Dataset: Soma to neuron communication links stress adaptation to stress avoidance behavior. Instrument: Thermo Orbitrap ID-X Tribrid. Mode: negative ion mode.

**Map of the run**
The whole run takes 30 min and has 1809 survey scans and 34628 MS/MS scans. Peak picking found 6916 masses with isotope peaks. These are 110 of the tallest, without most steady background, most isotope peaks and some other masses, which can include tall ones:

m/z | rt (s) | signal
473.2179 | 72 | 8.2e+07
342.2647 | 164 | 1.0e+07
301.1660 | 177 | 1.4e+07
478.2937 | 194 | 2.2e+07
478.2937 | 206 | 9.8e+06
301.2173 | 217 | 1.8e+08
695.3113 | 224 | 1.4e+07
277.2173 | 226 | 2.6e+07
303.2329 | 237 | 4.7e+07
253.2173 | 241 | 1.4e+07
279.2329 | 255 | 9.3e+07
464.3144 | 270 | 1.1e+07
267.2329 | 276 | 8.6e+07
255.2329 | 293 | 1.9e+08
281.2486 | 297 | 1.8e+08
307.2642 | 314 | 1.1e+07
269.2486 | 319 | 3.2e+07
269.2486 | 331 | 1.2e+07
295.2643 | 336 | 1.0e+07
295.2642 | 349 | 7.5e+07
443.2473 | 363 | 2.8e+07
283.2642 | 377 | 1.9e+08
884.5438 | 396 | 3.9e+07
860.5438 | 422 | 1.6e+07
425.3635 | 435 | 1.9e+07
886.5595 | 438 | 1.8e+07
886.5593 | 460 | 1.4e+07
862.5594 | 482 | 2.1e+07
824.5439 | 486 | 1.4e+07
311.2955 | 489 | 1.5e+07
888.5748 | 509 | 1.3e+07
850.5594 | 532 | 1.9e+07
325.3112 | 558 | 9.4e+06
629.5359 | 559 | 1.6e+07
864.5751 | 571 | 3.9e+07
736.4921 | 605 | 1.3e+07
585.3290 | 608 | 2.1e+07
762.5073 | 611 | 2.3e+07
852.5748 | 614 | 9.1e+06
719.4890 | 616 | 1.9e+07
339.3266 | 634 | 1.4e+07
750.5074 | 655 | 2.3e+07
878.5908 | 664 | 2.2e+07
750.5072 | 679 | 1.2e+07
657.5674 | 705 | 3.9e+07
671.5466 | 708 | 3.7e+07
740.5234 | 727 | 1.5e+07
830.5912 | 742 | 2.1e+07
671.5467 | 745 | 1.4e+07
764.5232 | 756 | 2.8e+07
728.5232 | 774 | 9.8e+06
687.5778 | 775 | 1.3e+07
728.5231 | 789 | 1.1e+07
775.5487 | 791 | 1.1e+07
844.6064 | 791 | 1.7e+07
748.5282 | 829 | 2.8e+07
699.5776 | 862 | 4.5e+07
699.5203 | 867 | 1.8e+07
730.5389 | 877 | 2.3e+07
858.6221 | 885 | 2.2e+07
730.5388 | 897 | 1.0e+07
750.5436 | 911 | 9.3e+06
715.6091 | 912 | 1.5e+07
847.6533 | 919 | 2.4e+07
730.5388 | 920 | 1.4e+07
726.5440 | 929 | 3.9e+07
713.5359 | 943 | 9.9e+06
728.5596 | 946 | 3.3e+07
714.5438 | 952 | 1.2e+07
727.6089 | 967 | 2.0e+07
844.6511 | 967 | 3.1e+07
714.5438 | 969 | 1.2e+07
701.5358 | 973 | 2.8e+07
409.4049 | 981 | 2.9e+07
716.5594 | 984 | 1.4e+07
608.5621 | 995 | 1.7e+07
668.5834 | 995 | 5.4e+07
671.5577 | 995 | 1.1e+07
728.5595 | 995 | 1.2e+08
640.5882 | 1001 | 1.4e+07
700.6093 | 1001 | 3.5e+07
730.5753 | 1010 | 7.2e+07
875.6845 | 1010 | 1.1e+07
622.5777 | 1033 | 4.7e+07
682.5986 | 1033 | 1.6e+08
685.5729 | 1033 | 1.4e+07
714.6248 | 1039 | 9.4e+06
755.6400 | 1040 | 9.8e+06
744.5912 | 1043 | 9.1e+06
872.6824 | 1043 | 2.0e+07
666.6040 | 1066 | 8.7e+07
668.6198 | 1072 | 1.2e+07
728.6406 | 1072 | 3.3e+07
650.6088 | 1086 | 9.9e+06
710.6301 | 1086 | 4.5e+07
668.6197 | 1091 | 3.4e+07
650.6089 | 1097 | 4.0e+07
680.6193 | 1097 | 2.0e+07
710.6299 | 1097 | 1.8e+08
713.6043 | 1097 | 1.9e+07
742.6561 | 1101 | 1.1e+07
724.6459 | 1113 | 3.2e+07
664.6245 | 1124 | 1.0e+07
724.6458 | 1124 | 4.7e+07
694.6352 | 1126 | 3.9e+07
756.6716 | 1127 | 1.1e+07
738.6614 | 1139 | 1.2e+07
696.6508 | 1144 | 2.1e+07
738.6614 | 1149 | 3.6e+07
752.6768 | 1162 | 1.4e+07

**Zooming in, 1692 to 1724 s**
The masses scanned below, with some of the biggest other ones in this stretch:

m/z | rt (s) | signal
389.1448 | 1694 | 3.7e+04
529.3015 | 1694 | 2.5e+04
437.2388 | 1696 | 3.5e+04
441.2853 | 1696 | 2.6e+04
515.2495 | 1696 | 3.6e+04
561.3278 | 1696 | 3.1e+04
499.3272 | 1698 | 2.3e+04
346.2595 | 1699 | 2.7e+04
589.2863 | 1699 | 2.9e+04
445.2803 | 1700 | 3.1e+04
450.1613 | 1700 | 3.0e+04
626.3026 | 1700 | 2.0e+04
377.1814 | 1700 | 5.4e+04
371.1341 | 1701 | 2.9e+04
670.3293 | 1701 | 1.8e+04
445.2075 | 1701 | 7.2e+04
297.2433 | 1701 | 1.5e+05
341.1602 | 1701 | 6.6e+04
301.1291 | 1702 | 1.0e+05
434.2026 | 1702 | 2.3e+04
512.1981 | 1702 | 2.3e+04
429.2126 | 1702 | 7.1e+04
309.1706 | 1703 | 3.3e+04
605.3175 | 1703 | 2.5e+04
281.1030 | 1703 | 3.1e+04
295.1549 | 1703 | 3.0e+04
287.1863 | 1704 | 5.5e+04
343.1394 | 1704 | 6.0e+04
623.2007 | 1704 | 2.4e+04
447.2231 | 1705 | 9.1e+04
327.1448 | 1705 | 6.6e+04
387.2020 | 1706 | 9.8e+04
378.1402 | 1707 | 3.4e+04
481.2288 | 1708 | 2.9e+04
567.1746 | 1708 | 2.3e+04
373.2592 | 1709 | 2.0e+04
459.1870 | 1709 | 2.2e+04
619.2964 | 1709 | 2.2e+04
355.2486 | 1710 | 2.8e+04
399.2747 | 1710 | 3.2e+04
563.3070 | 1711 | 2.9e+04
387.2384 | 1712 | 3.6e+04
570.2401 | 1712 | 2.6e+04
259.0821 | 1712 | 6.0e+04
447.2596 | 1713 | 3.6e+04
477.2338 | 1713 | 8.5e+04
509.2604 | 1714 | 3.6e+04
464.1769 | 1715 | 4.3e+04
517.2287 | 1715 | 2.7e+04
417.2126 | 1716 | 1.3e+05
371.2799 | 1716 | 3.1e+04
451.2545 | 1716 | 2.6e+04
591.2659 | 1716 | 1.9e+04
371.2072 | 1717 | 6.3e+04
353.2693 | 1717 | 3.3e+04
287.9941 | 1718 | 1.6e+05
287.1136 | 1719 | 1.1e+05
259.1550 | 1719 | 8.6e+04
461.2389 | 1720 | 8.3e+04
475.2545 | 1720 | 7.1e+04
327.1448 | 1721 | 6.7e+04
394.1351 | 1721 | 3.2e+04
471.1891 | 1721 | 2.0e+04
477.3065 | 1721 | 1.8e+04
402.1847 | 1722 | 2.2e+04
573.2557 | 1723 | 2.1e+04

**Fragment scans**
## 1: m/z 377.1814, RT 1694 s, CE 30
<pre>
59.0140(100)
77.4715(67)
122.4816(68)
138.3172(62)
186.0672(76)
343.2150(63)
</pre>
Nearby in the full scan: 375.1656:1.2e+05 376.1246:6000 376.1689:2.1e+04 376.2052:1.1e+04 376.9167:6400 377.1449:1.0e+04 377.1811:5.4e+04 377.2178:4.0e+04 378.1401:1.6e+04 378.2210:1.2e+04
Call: Tentative composition C17H29O9-. Some main peaks are unassigned, so the spectrum may be mixed. The spectrum may be mixed.

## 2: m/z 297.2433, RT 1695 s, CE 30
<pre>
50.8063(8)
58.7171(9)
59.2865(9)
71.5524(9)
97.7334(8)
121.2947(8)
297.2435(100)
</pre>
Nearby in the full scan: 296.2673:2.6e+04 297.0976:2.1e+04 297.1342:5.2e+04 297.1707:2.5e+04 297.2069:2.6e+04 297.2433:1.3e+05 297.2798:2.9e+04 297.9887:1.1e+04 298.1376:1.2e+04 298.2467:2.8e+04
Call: Tentative composition C18H33O3-. A better scan would help confirm this. The spectrum may be mixed.

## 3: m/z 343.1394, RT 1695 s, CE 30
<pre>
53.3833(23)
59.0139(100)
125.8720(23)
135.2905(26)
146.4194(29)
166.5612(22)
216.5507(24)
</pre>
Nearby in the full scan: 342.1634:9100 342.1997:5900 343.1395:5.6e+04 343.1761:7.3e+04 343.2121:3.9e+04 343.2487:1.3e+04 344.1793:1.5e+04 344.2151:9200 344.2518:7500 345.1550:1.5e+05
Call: Ion formula C16H23O8-; adduct and structure open. A better scan would help confirm this. Some main peaks are unassigned, so the spectrum may be mixed. The spectrum may be mixed.

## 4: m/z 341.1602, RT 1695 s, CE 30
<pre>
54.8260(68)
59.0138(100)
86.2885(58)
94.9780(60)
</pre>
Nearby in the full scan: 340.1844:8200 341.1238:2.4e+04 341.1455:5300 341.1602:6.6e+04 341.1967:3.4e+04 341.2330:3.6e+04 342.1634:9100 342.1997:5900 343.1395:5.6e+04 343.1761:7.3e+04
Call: Tentative composition C17H25O7-. A better scan would help confirm this. The spectrum may be mixed.

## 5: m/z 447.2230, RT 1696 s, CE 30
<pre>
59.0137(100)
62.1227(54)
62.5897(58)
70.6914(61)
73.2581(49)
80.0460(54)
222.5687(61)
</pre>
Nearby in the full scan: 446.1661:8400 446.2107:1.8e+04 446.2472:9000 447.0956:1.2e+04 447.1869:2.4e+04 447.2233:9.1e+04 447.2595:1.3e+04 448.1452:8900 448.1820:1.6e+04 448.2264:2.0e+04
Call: Ion formula C21H35O10-; adduct and structure open. A better scan would help confirm this. Some main peaks are unassigned, so the spectrum may be mixed.

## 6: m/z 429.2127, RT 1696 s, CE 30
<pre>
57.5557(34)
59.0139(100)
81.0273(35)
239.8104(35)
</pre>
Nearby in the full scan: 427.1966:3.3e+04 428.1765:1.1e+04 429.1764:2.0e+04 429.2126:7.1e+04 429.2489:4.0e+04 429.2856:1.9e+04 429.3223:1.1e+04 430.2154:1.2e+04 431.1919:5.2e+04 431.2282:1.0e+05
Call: Tentative composition C21H33O9-. A better scan would help confirm this. Some main peaks are unassigned, so the spectrum may be mixed. The spectrum may be mixed.

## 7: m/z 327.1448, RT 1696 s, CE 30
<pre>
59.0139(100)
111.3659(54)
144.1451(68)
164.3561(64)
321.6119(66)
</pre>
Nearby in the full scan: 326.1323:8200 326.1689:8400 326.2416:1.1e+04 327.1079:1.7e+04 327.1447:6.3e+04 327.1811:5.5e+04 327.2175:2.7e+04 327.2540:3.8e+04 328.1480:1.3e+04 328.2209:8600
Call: Tentative composition C16H23O7-. A better scan would help confirm this. Some main peaks are unassigned, so the spectrum may be mixed. The spectrum may be mixed.

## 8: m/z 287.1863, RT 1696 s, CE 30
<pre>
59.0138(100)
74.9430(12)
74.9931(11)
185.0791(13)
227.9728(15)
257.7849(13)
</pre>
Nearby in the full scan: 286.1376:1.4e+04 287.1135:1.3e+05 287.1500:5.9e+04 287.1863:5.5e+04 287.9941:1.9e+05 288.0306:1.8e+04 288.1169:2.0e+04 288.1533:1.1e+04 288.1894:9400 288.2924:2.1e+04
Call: Likely formula C15H28O5 ([M-H]-, ion C15H27O5-). Estimated probability 0.72. The spectrum may be mixed.
Peaks:
- 59.0138 C2H3O2-

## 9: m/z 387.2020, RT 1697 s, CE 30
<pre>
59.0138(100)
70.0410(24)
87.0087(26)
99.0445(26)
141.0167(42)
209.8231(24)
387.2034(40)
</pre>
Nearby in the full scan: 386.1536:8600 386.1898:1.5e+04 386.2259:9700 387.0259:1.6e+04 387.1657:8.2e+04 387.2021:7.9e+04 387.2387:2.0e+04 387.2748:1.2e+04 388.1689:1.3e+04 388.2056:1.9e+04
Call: Tentative composition C19H31O8-. Estimated probability 0.57. The spectrum may be mixed.
Peaks:
- 59.0138 C2H3O2-
- 87.0087 C3H3O3-
- 99.0445 C5H7O2-
- 387.2034 C19H31O8- (precursor)

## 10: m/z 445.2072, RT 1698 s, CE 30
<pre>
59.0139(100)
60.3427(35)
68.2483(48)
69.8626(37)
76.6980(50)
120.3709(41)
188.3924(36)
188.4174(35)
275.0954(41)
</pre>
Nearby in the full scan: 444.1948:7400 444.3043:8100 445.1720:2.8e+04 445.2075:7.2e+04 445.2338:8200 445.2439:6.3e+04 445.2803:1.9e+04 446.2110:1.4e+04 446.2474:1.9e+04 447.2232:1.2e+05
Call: Tentative composition C21H33O10-. This ion alone may not settle the call. Some main peaks are unassigned, so the spectrum may be mixed. The spectrum may be mixed.

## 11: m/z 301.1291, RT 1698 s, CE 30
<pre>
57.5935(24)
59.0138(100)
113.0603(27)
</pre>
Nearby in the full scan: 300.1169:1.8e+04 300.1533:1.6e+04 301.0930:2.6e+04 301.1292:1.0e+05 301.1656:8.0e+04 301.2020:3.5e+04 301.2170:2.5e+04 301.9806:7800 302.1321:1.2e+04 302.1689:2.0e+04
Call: Tentative composition C14H21O7-. Estimated probability 0.85. The spectrum may be mixed.
Peaks:
- 59.0138 C2H3O2-
- 113.0603 C6H9O2-

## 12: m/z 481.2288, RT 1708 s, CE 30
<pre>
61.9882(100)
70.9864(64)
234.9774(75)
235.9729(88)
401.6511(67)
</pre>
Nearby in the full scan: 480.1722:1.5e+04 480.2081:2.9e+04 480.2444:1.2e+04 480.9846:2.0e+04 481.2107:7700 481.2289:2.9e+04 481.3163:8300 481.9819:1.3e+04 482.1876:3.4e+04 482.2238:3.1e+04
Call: Tentative composition C21H37O12-. This ion alone may not settle the call. Some main peaks are unassigned, so the spectrum may be mixed. The spectrum may be mixed.

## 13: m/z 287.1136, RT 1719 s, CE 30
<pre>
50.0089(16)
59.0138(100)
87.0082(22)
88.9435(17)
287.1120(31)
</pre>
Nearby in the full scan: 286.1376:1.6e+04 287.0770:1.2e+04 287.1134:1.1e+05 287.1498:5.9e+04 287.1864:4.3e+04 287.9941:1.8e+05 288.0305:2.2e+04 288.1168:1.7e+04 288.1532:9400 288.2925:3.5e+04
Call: Tentative composition C13H19O7-. Estimated probability 0.74. The spectrum may be mixed.
Peaks:
- 59.0138 C2H3O2-
- 87.0082 C3H3O3-
- 287.1120 C13H19O7- (precursor)

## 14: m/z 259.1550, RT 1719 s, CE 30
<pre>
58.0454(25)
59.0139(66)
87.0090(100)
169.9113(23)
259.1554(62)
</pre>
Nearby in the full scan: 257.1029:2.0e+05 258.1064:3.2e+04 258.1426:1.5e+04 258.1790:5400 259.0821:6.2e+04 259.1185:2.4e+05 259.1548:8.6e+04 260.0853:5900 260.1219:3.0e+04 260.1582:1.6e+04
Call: Likely formula C13H24O5 ([M-H]-, ion C13H23O5-). Estimated probability 0.75. The spectrum may be mixed.
Peaks:
- 59.0139 C2H3O2-
- 87.0090 C3H3O3-
- 259.1554 C13H23O5- (precursor)

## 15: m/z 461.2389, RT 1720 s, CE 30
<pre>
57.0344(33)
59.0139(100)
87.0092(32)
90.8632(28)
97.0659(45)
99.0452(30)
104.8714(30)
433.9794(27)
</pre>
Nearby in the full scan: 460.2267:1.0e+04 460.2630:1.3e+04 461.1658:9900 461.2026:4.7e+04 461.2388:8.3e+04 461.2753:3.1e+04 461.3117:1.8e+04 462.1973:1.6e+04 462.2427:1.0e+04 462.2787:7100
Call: Tentative composition C22H37O10-. Estimated probability 0.62. The spectrum may be mixed.
Peaks:
- 57.0344 C3H5O-
- 59.0139 C2H3O2-
- 87.0092 C3H3O3-
- 97.0659 C6H9O-
- 99.0452 C5H7O2-

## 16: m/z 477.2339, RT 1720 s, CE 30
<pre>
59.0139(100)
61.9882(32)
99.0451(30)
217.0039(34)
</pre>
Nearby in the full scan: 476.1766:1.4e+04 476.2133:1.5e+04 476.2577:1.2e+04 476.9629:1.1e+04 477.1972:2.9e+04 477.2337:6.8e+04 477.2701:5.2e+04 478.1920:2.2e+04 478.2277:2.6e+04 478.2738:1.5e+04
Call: Tentative composition C22H37O11-. A better scan would help confirm this. Estimated probability 0.71. The spectrum may be mixed.
Peaks:
- 59.0139 C2H3O2-
- 99.0451 C5H7O2-

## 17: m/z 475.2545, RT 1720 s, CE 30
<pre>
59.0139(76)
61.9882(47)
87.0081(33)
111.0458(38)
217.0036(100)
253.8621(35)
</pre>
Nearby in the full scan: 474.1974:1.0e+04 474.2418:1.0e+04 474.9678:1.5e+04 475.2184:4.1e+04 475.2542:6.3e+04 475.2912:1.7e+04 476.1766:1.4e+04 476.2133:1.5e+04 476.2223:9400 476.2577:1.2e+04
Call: Tentative composition C23H39O10-. This ion alone may not settle the call. Some main peaks are unassigned, so the spectrum may be mixed. The spectrum may be mixed.

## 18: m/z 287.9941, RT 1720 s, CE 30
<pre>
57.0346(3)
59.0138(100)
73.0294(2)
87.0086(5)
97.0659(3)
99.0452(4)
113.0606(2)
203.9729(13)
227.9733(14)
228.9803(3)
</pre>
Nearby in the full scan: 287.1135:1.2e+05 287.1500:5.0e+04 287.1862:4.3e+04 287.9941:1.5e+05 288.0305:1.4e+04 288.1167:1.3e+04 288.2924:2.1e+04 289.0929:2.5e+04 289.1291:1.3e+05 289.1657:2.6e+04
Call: Candidate ion formulas, none certain: C8H8N3O5P2- 0.44; C6H11NO8PS- 0.13. Mass differences fit C2H4O2 to 227.9733.

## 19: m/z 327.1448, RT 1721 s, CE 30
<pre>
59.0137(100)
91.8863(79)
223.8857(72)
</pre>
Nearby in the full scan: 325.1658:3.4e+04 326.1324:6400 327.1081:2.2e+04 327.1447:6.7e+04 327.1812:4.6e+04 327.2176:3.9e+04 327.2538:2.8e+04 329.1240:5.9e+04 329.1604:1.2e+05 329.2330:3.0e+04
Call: Tentative composition C16H23O7-. The spectrum may be mixed.

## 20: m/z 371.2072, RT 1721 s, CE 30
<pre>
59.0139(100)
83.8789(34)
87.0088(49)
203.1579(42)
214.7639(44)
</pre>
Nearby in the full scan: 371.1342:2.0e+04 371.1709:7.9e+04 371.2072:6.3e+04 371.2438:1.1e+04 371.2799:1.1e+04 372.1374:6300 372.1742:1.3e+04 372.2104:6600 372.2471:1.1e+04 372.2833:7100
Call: Tentative composition C19H31O7-. Estimated probability 0.85. The spectrum may be mixed.
Peaks:
- 59.0139 C2H3O2-
- 87.0088 C3H3O3-

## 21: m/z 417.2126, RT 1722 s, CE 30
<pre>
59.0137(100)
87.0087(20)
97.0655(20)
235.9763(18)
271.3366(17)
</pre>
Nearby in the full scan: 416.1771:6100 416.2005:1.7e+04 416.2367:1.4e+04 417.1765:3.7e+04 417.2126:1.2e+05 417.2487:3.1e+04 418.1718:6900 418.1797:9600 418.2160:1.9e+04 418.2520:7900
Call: Tentative composition C20H33O9-. Estimated probability 0.85.
Peaks:
- 59.0137 C2H3O2-
- 87.0087 C3H3O3-
- 97.0655 C6H9O-

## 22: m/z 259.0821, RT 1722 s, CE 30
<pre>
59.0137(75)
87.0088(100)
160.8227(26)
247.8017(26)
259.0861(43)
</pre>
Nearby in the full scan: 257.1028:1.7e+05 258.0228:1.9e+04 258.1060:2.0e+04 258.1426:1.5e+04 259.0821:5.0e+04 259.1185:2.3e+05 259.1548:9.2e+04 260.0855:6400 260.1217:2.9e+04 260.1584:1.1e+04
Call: Likely formula C11H16O7 ([M-H]-, ion C11H15O7-). Estimated probability 0.72. The spectrum may be mixed.
Peaks:
- 59.0137 C2H3O2-
- 87.0088 C3H3O3-
Structure candidates for C11H16O7 [M-H]-, most likely first:
- CC(=O)C1(O)OC(C)C(O)(C(C)=O)C1(O)C(C)=O: 0.09
- CC(=O)OC1C(C)OC(O)(C(C)=O)C1(O)C(C)=O: 0.06
- CC(=O)OC1C(C)OC(O)(C(C)=O)C1OC(C)=O: 0.04
- not listed: 0.81

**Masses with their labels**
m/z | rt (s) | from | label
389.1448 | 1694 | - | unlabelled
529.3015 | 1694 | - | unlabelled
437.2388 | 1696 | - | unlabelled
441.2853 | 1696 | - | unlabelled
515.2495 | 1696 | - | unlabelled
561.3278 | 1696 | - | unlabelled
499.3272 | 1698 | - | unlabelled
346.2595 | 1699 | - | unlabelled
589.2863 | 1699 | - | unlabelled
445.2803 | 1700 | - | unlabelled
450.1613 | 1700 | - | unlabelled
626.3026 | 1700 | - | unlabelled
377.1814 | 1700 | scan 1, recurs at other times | tentatively C17H29O9- (the spectrum may be mixed) (perhaps background, or a peak's tail)
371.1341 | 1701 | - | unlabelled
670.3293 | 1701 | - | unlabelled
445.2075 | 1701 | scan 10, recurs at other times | tentatively C21H33O10- (the spectrum may be mixed) (perhaps background, or a peak's tail)
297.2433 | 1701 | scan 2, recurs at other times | tentatively C18H33O3- (the spectrum may be mixed) (perhaps background, or a peak's tail)
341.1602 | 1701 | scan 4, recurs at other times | tentatively C17H25O7- (the spectrum may be mixed) (perhaps background, or a peak's tail)
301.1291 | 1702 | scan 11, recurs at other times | tentatively C14H21O7- (the spectrum may be mixed) (perhaps background, or a peak's tail)
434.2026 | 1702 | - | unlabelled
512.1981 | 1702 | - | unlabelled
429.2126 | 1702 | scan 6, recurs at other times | tentatively C21H33O9- (the spectrum may be mixed) (perhaps background, or a peak's tail)
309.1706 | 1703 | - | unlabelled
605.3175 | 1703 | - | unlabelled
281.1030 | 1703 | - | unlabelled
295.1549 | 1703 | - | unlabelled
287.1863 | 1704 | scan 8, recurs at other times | probably C15H28O5 [M-H]- (the spectrum may be mixed) (perhaps background, or a peak's tail)
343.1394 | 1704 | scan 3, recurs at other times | probably C16H23O8- (the spectrum may be mixed) (perhaps background, or a peak's tail)
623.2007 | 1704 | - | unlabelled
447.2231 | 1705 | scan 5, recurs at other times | probably C21H35O10- (the spectrum may be mixed) (perhaps background, or a peak's tail)
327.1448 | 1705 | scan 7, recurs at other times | tentatively C16H23O7- (the spectrum may be mixed) (perhaps background, or a peak's tail)
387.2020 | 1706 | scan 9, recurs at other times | tentatively C19H31O8- (the spectrum may be mixed) (perhaps background, or a peak's tail)
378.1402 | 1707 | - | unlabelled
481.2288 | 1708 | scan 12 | tentatively C21H37O12- (the spectrum may be mixed)
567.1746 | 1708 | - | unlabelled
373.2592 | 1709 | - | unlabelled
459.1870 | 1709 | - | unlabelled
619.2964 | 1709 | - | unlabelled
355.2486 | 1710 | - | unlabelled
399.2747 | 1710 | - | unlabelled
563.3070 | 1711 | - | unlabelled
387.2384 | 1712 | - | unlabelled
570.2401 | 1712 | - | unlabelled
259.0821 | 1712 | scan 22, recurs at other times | probably C11H16O7 [M-H]- (the spectrum may be mixed) (perhaps background, or a peak's tail)
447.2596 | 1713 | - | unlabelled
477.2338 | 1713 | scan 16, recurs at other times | tentatively C22H37O11- (the spectrum may be mixed) (perhaps background, or a peak's tail)
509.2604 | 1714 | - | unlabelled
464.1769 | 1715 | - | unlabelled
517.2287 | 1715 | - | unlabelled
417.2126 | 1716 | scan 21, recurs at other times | tentatively C20H33O9- (perhaps background, or a peak's tail)
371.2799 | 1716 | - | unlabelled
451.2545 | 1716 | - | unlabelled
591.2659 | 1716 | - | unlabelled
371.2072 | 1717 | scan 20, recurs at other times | tentatively C19H31O7- (the spectrum may be mixed) (perhaps background, or a peak's tail)
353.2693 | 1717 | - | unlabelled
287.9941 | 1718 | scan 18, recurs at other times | unlabelled (perhaps background, or a peak's tail)
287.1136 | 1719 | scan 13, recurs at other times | tentatively C13H19O7- (the spectrum may be mixed) (perhaps background, or a peak's tail)
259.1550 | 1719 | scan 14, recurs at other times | probably C13H24O5 [M-H]- (the spectrum may be mixed) (perhaps background, or a peak's tail)
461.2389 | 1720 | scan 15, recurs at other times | tentatively C22H37O10- (the spectrum may be mixed) (perhaps background, or a peak's tail)
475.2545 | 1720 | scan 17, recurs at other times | tentatively C23H39O10- (the spectrum may be mixed) (perhaps background, or a peak's tail)
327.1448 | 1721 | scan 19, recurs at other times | tentatively C16H23O7- (the spectrum may be mixed) (perhaps background, or a peak's tail)
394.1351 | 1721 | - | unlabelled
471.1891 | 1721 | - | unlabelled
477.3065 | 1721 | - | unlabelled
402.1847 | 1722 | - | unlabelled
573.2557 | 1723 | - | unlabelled